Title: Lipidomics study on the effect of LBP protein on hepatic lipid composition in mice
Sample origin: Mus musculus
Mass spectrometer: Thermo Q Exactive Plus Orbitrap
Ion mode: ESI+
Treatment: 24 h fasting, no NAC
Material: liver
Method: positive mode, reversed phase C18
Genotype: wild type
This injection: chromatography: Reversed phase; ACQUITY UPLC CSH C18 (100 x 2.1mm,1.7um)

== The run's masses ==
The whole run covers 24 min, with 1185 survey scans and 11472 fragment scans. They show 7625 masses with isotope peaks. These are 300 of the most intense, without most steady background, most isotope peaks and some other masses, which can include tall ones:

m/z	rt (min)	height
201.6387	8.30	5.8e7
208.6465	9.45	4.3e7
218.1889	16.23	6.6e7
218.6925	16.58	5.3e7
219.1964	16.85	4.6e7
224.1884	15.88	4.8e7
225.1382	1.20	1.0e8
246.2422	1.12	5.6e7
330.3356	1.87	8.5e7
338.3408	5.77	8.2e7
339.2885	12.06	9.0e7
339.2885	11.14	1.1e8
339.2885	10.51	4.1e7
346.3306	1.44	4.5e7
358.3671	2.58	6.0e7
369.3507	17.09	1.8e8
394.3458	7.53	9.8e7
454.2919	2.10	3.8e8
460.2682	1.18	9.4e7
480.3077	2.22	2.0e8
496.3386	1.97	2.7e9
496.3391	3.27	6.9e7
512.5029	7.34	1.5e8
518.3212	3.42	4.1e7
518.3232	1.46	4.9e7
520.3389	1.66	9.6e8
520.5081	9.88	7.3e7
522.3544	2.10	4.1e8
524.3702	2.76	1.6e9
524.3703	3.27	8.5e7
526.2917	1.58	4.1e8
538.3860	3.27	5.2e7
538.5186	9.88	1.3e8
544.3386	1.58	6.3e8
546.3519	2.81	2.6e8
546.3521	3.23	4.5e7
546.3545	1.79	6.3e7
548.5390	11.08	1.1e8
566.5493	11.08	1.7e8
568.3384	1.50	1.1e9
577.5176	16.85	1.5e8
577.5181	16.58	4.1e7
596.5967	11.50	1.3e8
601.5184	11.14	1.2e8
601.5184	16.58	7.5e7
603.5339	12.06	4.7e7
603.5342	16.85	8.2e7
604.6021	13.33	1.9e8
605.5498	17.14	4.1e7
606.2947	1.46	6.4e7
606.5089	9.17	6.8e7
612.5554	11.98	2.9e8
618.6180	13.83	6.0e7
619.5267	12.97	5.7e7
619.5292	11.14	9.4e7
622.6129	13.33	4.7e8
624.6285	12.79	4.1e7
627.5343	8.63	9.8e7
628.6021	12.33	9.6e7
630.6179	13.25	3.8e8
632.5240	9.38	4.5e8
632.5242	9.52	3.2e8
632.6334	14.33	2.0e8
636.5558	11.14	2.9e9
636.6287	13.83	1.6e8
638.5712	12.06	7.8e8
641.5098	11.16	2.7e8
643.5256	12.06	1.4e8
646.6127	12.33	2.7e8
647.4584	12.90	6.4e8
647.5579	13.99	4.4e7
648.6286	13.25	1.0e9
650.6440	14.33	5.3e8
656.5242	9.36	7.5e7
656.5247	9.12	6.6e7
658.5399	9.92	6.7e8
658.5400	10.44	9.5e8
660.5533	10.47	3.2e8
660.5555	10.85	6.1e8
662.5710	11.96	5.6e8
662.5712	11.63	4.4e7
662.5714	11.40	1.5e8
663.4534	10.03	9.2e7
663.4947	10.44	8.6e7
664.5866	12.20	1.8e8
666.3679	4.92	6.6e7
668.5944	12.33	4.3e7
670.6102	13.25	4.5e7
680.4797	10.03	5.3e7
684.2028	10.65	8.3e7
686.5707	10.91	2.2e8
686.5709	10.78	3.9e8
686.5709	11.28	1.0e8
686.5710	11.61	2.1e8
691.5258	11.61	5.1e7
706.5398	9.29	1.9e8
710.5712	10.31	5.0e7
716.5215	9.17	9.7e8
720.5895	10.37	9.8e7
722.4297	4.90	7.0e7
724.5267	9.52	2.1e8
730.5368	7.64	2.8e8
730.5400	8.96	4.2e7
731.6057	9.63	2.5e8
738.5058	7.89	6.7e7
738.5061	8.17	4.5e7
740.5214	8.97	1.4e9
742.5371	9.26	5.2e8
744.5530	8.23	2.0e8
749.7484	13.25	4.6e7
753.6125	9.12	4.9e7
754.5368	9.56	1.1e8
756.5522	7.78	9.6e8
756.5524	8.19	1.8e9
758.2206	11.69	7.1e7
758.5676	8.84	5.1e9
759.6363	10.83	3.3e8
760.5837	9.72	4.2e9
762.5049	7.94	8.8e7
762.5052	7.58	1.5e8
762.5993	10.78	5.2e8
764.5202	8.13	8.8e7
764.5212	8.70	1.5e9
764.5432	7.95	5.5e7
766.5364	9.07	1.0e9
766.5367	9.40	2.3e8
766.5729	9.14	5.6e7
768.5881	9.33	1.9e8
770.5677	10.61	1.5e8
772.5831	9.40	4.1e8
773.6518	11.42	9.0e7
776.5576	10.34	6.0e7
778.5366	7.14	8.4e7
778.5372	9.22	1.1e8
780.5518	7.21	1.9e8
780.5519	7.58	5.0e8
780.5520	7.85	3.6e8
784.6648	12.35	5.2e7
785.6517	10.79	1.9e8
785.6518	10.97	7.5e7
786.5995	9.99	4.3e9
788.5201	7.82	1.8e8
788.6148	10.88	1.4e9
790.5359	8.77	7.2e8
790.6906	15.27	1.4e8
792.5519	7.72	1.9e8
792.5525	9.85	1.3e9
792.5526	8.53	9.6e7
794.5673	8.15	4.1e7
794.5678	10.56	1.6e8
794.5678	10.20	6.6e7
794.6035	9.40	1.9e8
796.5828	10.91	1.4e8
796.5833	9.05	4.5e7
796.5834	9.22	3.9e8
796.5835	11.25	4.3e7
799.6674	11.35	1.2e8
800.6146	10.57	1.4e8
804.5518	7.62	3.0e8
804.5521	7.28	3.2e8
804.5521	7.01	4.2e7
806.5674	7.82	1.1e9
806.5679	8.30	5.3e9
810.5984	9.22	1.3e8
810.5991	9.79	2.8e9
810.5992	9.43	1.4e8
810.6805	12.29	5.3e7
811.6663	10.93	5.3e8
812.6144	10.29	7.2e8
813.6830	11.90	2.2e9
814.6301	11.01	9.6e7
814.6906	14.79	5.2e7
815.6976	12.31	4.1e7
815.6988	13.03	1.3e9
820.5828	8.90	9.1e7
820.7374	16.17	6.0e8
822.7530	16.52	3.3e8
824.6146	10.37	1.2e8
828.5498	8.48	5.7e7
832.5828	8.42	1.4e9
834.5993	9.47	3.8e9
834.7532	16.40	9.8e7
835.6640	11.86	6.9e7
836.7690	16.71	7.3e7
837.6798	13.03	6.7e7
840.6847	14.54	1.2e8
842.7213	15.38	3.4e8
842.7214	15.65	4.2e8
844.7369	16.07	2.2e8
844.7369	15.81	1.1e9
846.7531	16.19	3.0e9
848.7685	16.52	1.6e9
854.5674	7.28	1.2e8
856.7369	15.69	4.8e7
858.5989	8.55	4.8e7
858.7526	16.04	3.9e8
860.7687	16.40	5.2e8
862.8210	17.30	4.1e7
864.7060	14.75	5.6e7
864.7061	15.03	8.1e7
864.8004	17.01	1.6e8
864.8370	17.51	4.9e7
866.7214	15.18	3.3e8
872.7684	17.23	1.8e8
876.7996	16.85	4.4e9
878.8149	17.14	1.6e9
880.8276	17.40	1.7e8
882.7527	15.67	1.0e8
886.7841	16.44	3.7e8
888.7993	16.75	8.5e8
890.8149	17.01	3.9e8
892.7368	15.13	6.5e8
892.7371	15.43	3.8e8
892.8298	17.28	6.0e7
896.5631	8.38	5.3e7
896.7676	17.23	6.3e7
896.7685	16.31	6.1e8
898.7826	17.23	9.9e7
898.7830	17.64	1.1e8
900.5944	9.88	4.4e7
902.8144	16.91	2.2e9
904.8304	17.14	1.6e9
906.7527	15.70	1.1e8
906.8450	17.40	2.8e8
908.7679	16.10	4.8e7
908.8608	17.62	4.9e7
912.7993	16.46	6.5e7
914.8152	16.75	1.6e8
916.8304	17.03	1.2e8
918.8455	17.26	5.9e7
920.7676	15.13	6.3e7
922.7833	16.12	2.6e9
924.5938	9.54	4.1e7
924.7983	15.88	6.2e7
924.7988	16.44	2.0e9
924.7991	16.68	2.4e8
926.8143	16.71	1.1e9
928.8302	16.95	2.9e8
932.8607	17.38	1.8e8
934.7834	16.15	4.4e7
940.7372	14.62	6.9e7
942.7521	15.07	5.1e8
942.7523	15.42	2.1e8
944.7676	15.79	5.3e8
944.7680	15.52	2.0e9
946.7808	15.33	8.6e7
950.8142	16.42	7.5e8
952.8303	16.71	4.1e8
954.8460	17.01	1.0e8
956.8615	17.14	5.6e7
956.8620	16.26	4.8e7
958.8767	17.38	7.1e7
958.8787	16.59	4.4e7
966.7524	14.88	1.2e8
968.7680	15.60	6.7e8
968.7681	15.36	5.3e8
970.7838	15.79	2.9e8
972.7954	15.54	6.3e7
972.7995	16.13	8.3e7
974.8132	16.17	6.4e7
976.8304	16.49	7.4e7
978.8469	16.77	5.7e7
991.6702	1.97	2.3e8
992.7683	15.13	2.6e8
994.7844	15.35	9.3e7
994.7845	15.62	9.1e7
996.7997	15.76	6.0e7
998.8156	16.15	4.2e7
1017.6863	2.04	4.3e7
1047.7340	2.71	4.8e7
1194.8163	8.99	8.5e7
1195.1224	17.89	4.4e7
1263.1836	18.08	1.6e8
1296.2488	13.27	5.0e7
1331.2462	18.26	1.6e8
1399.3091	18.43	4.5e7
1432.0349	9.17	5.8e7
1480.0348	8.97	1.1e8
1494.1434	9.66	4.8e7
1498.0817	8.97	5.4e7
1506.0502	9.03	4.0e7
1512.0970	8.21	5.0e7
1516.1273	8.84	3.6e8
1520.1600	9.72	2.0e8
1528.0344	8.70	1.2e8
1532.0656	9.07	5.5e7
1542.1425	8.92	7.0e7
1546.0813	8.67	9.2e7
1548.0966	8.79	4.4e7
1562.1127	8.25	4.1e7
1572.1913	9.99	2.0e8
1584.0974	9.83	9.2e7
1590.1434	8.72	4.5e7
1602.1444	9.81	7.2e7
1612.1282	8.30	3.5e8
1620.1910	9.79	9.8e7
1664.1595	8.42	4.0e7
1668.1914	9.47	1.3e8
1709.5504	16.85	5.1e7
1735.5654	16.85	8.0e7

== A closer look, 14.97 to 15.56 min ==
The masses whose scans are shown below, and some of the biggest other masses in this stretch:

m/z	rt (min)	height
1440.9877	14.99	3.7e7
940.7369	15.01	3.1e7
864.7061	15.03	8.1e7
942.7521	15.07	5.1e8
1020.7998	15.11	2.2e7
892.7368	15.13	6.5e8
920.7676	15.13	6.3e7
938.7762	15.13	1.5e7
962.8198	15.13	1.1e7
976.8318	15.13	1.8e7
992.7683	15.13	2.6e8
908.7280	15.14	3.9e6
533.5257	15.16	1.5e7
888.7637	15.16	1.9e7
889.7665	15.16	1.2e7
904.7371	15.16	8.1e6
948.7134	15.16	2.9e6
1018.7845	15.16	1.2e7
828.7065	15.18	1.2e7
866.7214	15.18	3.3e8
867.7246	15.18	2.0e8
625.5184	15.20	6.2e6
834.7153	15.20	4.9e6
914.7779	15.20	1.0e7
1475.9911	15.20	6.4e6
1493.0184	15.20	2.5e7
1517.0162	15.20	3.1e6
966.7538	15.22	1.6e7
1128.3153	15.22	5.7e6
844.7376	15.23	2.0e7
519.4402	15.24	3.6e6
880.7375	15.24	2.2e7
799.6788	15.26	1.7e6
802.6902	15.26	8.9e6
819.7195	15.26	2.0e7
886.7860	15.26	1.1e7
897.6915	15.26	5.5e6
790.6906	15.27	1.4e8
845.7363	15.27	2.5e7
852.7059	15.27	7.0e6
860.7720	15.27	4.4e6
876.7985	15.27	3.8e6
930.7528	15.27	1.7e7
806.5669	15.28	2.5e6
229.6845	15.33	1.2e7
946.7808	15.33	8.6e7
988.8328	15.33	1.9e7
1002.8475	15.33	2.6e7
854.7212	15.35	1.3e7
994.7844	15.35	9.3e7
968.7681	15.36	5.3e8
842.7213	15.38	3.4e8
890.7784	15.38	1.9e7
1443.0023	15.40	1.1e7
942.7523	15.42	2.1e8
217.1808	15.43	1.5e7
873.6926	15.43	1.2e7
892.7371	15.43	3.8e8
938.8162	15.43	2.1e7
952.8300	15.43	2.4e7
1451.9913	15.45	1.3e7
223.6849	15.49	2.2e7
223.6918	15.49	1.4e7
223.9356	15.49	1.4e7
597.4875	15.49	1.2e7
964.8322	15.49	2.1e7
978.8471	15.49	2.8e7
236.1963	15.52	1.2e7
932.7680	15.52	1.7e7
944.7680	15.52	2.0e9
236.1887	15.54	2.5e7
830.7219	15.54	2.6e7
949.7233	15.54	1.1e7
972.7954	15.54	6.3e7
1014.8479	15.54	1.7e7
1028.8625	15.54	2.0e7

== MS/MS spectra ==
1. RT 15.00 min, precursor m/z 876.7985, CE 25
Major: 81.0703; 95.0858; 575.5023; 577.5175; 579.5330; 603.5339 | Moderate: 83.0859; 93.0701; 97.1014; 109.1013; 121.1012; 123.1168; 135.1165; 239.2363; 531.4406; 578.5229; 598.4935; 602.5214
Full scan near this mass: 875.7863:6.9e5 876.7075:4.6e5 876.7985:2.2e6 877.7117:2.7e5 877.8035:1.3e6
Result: Assigned product ions: 603.5339 C39H71O4+, 575.5023 C37H67O4+. Level 3: TG 52:2 | C55H102O6 | [M+NH4]+.

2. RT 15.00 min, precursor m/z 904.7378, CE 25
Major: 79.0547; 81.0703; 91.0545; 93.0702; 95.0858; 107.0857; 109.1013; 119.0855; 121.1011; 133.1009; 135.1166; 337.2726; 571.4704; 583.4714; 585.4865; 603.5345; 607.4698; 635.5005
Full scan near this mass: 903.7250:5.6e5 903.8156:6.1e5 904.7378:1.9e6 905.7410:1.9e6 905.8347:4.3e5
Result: Assigned product ions: 583.4714 C38H63O4+, 95.0858 C7H11+, 81.0703 C6H9+. Lipid: TG 55:9 (C58H94O6, [M+NH4]+).

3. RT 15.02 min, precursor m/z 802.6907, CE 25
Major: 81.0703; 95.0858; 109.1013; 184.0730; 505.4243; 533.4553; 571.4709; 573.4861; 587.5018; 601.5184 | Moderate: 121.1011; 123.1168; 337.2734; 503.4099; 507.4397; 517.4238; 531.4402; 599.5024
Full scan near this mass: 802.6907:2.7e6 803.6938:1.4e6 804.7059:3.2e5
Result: Fragments: 533.4553 C34H61O4+, 505.4243 C32H57O4+, 95.0858 C7H11+. triacylglycerol; TG 47:4; C50H88O6; [M+NH4]+. Sum composition; the individual chains are not resolved.

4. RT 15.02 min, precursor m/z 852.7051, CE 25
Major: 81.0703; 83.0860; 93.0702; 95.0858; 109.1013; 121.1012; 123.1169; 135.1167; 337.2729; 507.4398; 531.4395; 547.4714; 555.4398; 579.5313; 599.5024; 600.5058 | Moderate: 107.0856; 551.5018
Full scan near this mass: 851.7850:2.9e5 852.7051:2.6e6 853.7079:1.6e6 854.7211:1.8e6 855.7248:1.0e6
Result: Fragment formulas: 599.5024 C39H67O4+, 547.4714 C35H63O4+, 507.4398 C32H59O4+, 109.1013 C8H13+, 95.0858 C7H11+, 81.0703 C6H9+. Level 3: TG 51:7 | C54H90O6 | [M+NH4]+.

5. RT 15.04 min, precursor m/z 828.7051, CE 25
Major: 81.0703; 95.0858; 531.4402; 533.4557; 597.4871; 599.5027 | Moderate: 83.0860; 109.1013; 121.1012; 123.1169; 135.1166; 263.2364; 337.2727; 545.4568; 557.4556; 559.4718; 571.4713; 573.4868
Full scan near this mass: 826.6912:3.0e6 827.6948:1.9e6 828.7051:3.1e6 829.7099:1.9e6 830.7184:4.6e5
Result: Assigned product ions: 597.4871 C39H65O4+, 533.4557 C34H61O4+, 531.4402 C34H59O4+. triacylglycerol; TG 49:5; C52H90O6; [M+NH4]+.

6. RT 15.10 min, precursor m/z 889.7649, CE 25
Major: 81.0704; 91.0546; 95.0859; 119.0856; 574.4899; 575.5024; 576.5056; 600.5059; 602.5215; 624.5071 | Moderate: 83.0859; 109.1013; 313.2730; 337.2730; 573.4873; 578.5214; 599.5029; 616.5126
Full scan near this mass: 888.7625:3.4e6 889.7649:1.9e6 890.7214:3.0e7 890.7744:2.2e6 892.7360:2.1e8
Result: Composition C55H102NO7+; not identified further. Estimated probability 0.92. Likely class: Glycerolipids. What was isolated is the M+1 isotope of that ion.

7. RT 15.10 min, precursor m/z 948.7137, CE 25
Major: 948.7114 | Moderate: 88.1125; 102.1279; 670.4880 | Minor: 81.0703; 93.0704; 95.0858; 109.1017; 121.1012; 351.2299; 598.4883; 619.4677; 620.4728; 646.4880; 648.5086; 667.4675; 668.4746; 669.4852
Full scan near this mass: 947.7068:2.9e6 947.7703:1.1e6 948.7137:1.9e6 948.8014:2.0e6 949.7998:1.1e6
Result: Composition C61H96NaO6+; not identified further. What was isolated is the M+1 isotope of that ion. The spectrum may be mixed.

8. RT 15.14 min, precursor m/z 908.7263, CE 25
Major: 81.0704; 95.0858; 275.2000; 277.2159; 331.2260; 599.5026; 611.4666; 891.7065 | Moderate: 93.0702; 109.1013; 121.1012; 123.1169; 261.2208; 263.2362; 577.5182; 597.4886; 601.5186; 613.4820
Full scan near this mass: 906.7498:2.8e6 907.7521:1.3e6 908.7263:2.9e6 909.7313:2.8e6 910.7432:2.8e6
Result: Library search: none. No confident formula. By mass alone: 123.1169 C9H15+, 121.1012 C9H13+, 109.1013 C8H13+, 95.0858 C7H11+, 81.0704 C6H9+.

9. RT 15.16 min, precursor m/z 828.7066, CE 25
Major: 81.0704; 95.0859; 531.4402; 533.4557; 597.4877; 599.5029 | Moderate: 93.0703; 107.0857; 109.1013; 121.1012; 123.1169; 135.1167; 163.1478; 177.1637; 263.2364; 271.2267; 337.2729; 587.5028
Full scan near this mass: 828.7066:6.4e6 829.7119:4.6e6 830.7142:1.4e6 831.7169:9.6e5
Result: Assigned product ions: 599.5029 C39H67O4+, 531.4402 C34H59O4+. Level 3: TG 49:5 | C52H90O6 | [M+NH4]+.

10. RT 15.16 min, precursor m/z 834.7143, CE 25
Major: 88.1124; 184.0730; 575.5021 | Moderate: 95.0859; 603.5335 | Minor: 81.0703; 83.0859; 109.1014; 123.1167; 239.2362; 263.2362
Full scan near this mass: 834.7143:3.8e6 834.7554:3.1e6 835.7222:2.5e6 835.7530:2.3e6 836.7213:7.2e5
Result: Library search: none. No confident formula. By mass alone: 95.0859 C7H11+, 88.1124 C5H14N+.

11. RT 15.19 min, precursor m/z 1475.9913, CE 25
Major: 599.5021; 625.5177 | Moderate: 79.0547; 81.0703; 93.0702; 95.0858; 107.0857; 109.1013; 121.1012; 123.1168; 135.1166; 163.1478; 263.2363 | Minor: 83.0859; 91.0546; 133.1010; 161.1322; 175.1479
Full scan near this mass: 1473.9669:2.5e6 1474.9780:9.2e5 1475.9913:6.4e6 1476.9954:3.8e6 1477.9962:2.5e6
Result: Assigned product ions: 95.0858 C7H11+, 81.0703 C6H9+. Best ion formula, uncertain: C83H145O17P2+. Some main peaks are unassigned, so the spectrum may be mixed.

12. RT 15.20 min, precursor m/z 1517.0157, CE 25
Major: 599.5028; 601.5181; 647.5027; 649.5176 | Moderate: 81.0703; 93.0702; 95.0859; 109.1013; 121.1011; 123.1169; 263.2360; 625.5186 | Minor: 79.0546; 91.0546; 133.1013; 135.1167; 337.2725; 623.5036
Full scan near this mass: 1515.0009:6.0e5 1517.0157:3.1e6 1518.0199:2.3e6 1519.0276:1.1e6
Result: Peaks explained: 123.1169 C9H15+, 121.1011 C9H13+, 109.1013 C8H13+, 95.0859 C7H11+, 93.0702 C7H9+, 81.0703 C6H9+. Best ion formula, uncertain: C85H148NO17P2+. Some main peaks are unassigned, so the spectrum may be mixed.

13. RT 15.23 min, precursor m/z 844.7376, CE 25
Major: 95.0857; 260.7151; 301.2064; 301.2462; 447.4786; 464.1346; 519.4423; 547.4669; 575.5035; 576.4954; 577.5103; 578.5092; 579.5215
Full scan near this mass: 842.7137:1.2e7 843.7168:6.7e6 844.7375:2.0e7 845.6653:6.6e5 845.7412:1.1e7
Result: Assigned product ions: 575.5035 C37H67O4+, 519.4423 C33H59O4+, 95.0857 C7H11+. Composition C53H98NO6+; not identified further.

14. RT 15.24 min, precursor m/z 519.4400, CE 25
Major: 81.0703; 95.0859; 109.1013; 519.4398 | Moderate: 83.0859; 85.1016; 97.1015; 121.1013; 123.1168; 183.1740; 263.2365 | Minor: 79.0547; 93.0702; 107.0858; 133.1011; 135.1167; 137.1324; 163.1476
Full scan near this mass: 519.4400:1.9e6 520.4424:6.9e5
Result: Fragments: 183.1740 C12H23O+, 109.1013 C8H13+, 95.0859 C7H11+, 81.0703 C6H9+. Composition C33H59O4+; not identified further. Estimated probability 0.94. Likely class: Glycerolipids.

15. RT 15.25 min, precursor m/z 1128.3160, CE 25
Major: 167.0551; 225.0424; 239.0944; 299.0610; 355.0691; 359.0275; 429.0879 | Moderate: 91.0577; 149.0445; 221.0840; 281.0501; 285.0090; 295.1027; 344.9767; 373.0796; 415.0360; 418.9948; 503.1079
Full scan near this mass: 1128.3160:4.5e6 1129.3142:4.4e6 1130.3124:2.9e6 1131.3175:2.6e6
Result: Likely siloxane background ion. Estimated probability 0.95.

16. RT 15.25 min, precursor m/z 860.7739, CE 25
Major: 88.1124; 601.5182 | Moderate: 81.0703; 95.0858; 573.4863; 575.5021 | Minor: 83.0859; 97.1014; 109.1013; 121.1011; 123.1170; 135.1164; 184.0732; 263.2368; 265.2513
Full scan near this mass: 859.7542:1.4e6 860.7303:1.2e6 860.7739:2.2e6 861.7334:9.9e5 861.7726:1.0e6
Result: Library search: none. No confident formula. By mass alone: 95.0858 C7H11+, 88.1124 C5H14N+, 81.0703 C6H9+.

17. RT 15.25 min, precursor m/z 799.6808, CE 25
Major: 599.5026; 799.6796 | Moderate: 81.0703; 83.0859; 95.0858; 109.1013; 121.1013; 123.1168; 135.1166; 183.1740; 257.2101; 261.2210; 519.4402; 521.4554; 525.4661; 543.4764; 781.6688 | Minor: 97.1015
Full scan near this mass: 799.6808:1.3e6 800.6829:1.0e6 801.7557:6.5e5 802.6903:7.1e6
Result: Assigned ions: 599.5026 C39H67O4+, 543.4764 C36H63O3+, 525.4661 C36H61O2+, 261.2210 C18H29O+, 109.1013 C8H13+, 95.0858 C7H11+. Ion C51H91O6+, likely [M+H]+ of C51H90O6; structure open. Estimated probability 0.90.

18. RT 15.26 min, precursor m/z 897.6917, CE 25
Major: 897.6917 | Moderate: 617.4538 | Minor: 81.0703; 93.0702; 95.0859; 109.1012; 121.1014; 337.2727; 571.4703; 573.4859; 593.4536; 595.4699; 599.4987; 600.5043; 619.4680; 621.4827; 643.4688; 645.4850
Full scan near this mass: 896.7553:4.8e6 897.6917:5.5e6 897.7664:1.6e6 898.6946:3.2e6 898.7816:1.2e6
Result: Assigned ions: 645.4850 C41H66NaO4+, 617.4538 C39H62NaO4+, 595.4699 C37H64NaO4+, 593.4536 C37H62NaO4+. Ion C57H94NaO6+, likely [M+Na]+ of C57H94O6; structure open. Estimated probability 0.95. Likely class: Glycerolipids.

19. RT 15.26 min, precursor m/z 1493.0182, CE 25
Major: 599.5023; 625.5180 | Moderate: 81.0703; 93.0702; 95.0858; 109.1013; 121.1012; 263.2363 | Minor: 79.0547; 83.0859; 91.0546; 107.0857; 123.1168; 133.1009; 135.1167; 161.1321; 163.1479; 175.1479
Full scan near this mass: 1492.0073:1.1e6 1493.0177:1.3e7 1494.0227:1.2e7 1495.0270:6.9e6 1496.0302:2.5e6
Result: Fragment formulas: 263.2363 C18H31O+, 121.1012 C9H13+, 109.1013 C8H13+, 95.0858 C7H11+, 93.0702 C7H9+, 81.0703 C6H9+. Best ion formula, uncertain: C83H148NO17P2+. Some main peaks are unassigned, so the spectrum may be mixed.

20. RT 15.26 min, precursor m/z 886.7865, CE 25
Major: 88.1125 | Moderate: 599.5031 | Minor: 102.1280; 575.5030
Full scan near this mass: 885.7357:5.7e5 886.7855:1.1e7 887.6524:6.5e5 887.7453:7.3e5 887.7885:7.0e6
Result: Composition C56H104NO6+; not identified further. Estimated probability 0.96. Likely class: Glycerolipids.

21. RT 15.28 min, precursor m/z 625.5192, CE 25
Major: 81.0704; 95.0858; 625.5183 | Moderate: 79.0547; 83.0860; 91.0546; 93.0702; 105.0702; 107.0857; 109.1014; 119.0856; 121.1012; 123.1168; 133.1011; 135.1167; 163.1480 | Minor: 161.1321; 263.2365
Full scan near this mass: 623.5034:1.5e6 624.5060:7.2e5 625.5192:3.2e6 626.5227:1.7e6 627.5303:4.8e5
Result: Fragments: 121.1012 C9H13+, 109.1014 C8H13+, 107.0857 C8H11+, 95.0858 C7H11+, 93.0702 C7H9+, 81.0704 C6H9+. Composition C41H69O4+; not identified further. Estimated probability 0.94. Likely class: Glycerolipids.

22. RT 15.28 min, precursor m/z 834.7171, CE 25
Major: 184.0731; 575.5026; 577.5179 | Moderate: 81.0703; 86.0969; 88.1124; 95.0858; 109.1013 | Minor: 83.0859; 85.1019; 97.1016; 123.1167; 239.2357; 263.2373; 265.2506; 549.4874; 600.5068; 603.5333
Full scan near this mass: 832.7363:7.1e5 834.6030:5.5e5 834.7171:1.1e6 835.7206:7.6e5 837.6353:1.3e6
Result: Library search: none. No confident formula. By mass alone: 109.1013 C8H13+, 95.0858 C7H11+, 88.1124 C5H14N+, 86.0969 C5H12N+, 81.0703 C6H9+.

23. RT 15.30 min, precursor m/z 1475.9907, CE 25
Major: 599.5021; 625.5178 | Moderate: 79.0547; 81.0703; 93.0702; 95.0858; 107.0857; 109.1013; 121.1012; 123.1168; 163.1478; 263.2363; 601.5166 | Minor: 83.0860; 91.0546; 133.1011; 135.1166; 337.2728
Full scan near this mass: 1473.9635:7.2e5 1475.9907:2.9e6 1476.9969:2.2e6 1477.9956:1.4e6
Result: Best ion formula, uncertain: C83H145O17P2+. Some main peaks are unassigned, so the spectrum may be mixed.

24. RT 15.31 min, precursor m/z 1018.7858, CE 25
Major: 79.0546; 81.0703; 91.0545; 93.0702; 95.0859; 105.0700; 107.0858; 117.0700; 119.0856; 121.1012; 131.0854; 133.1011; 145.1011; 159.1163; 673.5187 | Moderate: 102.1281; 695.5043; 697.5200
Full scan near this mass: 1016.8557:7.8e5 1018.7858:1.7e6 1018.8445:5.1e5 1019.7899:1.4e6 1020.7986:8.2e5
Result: Fragments: 673.5187 C45H69O4+, 91.0545 C7H7+. Ion C67H104NO6+, likely [M+NH4]+ of C67H100O6; structure open. Estimated probability 0.98. Likely class: Glycerolipids.

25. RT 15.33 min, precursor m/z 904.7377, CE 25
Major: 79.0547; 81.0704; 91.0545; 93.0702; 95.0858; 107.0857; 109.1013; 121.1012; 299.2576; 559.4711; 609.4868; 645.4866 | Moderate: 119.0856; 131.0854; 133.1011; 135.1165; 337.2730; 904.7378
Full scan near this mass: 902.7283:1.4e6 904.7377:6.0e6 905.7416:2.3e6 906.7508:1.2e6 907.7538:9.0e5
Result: Assigned ions: 559.4711 C36H63O4+, 95.0858 C7H11+, 93.0702 C7H9+, 81.0704 C6H9+. [M+NH4]+ of TG 55:9, C58H94O6 (rule-based lipid annotation).

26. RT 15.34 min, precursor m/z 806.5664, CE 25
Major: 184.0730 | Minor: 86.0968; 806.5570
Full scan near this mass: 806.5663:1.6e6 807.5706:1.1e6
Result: Assigned product ions: 184.0730 C5H15NO4P+, 86.0968 C5H12N+. Lipid PC 38:6 (C46H80NO8P, [M+H]+); chains and positions are not fixed. Estimated probability 0.96.

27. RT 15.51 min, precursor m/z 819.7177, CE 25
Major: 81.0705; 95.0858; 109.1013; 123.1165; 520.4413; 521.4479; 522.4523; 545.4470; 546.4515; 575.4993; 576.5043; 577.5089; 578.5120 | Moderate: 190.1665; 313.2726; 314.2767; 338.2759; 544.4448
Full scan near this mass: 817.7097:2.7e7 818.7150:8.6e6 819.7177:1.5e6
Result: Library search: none. No confident formula. By mass alone: 123.1165 C9H15+, 109.1013 C8H13+, 95.0858 C7H11+, 81.0705 C6H9+.

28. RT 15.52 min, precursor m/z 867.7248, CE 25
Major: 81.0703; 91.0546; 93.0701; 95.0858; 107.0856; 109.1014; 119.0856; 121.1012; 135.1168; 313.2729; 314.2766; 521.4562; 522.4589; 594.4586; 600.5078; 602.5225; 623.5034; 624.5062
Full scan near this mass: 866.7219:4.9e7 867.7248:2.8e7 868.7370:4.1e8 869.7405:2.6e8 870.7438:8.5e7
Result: Composition C55H96NO6+; not identified further. Estimated probability 0.98. Likely class: Glycerolipids. What was isolated is the M+1 isotope of that ion.

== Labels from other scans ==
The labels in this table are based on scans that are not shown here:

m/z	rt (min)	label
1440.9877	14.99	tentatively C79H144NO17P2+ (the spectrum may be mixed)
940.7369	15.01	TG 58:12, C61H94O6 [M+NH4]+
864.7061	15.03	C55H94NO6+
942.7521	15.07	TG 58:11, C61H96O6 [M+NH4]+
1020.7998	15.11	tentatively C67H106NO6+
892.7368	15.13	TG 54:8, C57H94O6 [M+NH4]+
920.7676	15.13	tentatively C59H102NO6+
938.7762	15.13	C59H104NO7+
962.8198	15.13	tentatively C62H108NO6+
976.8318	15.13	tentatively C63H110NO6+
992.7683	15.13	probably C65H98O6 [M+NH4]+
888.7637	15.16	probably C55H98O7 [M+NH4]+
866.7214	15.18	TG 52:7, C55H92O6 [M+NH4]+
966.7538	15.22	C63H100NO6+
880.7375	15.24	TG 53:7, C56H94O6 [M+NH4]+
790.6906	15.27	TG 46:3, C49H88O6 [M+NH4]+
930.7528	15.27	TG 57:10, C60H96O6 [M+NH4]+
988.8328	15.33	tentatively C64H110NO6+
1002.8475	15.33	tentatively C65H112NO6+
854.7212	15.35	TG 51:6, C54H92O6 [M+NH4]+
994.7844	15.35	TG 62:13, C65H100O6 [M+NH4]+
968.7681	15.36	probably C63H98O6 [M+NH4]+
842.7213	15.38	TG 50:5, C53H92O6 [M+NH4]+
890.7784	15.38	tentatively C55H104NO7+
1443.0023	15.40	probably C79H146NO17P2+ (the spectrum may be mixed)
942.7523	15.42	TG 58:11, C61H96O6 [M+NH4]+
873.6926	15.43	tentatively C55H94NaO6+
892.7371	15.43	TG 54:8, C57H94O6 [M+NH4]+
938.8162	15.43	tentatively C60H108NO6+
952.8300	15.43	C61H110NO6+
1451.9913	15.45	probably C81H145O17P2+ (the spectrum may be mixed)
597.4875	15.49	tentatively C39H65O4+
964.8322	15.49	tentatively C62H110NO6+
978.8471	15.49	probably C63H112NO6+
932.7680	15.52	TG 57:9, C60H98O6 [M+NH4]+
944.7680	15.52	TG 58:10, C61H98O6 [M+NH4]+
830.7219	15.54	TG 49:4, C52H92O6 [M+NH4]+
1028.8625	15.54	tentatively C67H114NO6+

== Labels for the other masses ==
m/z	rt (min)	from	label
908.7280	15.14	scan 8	unknown
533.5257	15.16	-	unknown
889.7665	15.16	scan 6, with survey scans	probably an isotope peak of 888.7637
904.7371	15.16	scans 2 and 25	TG 55:9, C58H94O6 [M+NH4]+
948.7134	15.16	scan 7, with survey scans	probably an isotope peak of 947.7098
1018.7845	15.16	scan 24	probably C67H100O6 [M+NH4]+
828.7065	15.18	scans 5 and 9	TG 49:5, C52H90O6 [M+NH4]+
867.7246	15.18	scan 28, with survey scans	probably an isotope peak of 866.7214
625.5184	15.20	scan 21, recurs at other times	C41H69O4+ (perhaps background, or a peak's tail)
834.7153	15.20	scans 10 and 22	unknown
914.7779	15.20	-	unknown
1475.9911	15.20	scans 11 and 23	tentatively C83H145O17P2+ (the spectrum may be mixed)
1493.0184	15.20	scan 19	tentatively C83H148NO17P2+ (the spectrum may be mixed)
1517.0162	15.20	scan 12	tentatively C85H148NO17P2+ (the spectrum may be mixed)
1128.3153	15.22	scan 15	probably a siloxane background ion
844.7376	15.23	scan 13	probably C53H98NO6+
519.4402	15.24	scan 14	C33H59O4+
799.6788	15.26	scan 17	probably C51H90O6 [M+H]+
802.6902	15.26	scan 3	TG 47:4, C50H88O6 [M+NH4]+
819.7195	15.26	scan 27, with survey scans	probably an isotope peak of 816.7061
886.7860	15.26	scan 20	C56H104NO6+
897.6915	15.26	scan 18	probably C57H94O6 [M+Na]+
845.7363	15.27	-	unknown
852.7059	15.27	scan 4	TG 51:7, C54H90O6 [M+NH4]+
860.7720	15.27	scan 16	unknown
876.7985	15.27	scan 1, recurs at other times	TG 52:2, C55H102O6 [M+NH4]+ (perhaps background, or a peak's tail)
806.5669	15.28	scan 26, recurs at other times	PC 38:6, C46H80NO8P [M+H]+ (perhaps background, or a peak's tail)
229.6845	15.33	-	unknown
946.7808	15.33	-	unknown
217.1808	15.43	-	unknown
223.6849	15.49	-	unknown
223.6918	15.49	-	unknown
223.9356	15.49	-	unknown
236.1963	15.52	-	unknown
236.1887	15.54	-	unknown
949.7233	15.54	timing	probably [M+Na]+ of the molecule that gives 944.7680 (TG 58:10)
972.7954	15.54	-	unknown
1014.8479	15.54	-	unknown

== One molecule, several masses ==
- At 15.52 min, 2 masses probably come from one molecule, TG 58:10 (C61H98O6): 944.7680 [M+NH4]+ and 949.7233 [M+Na]+.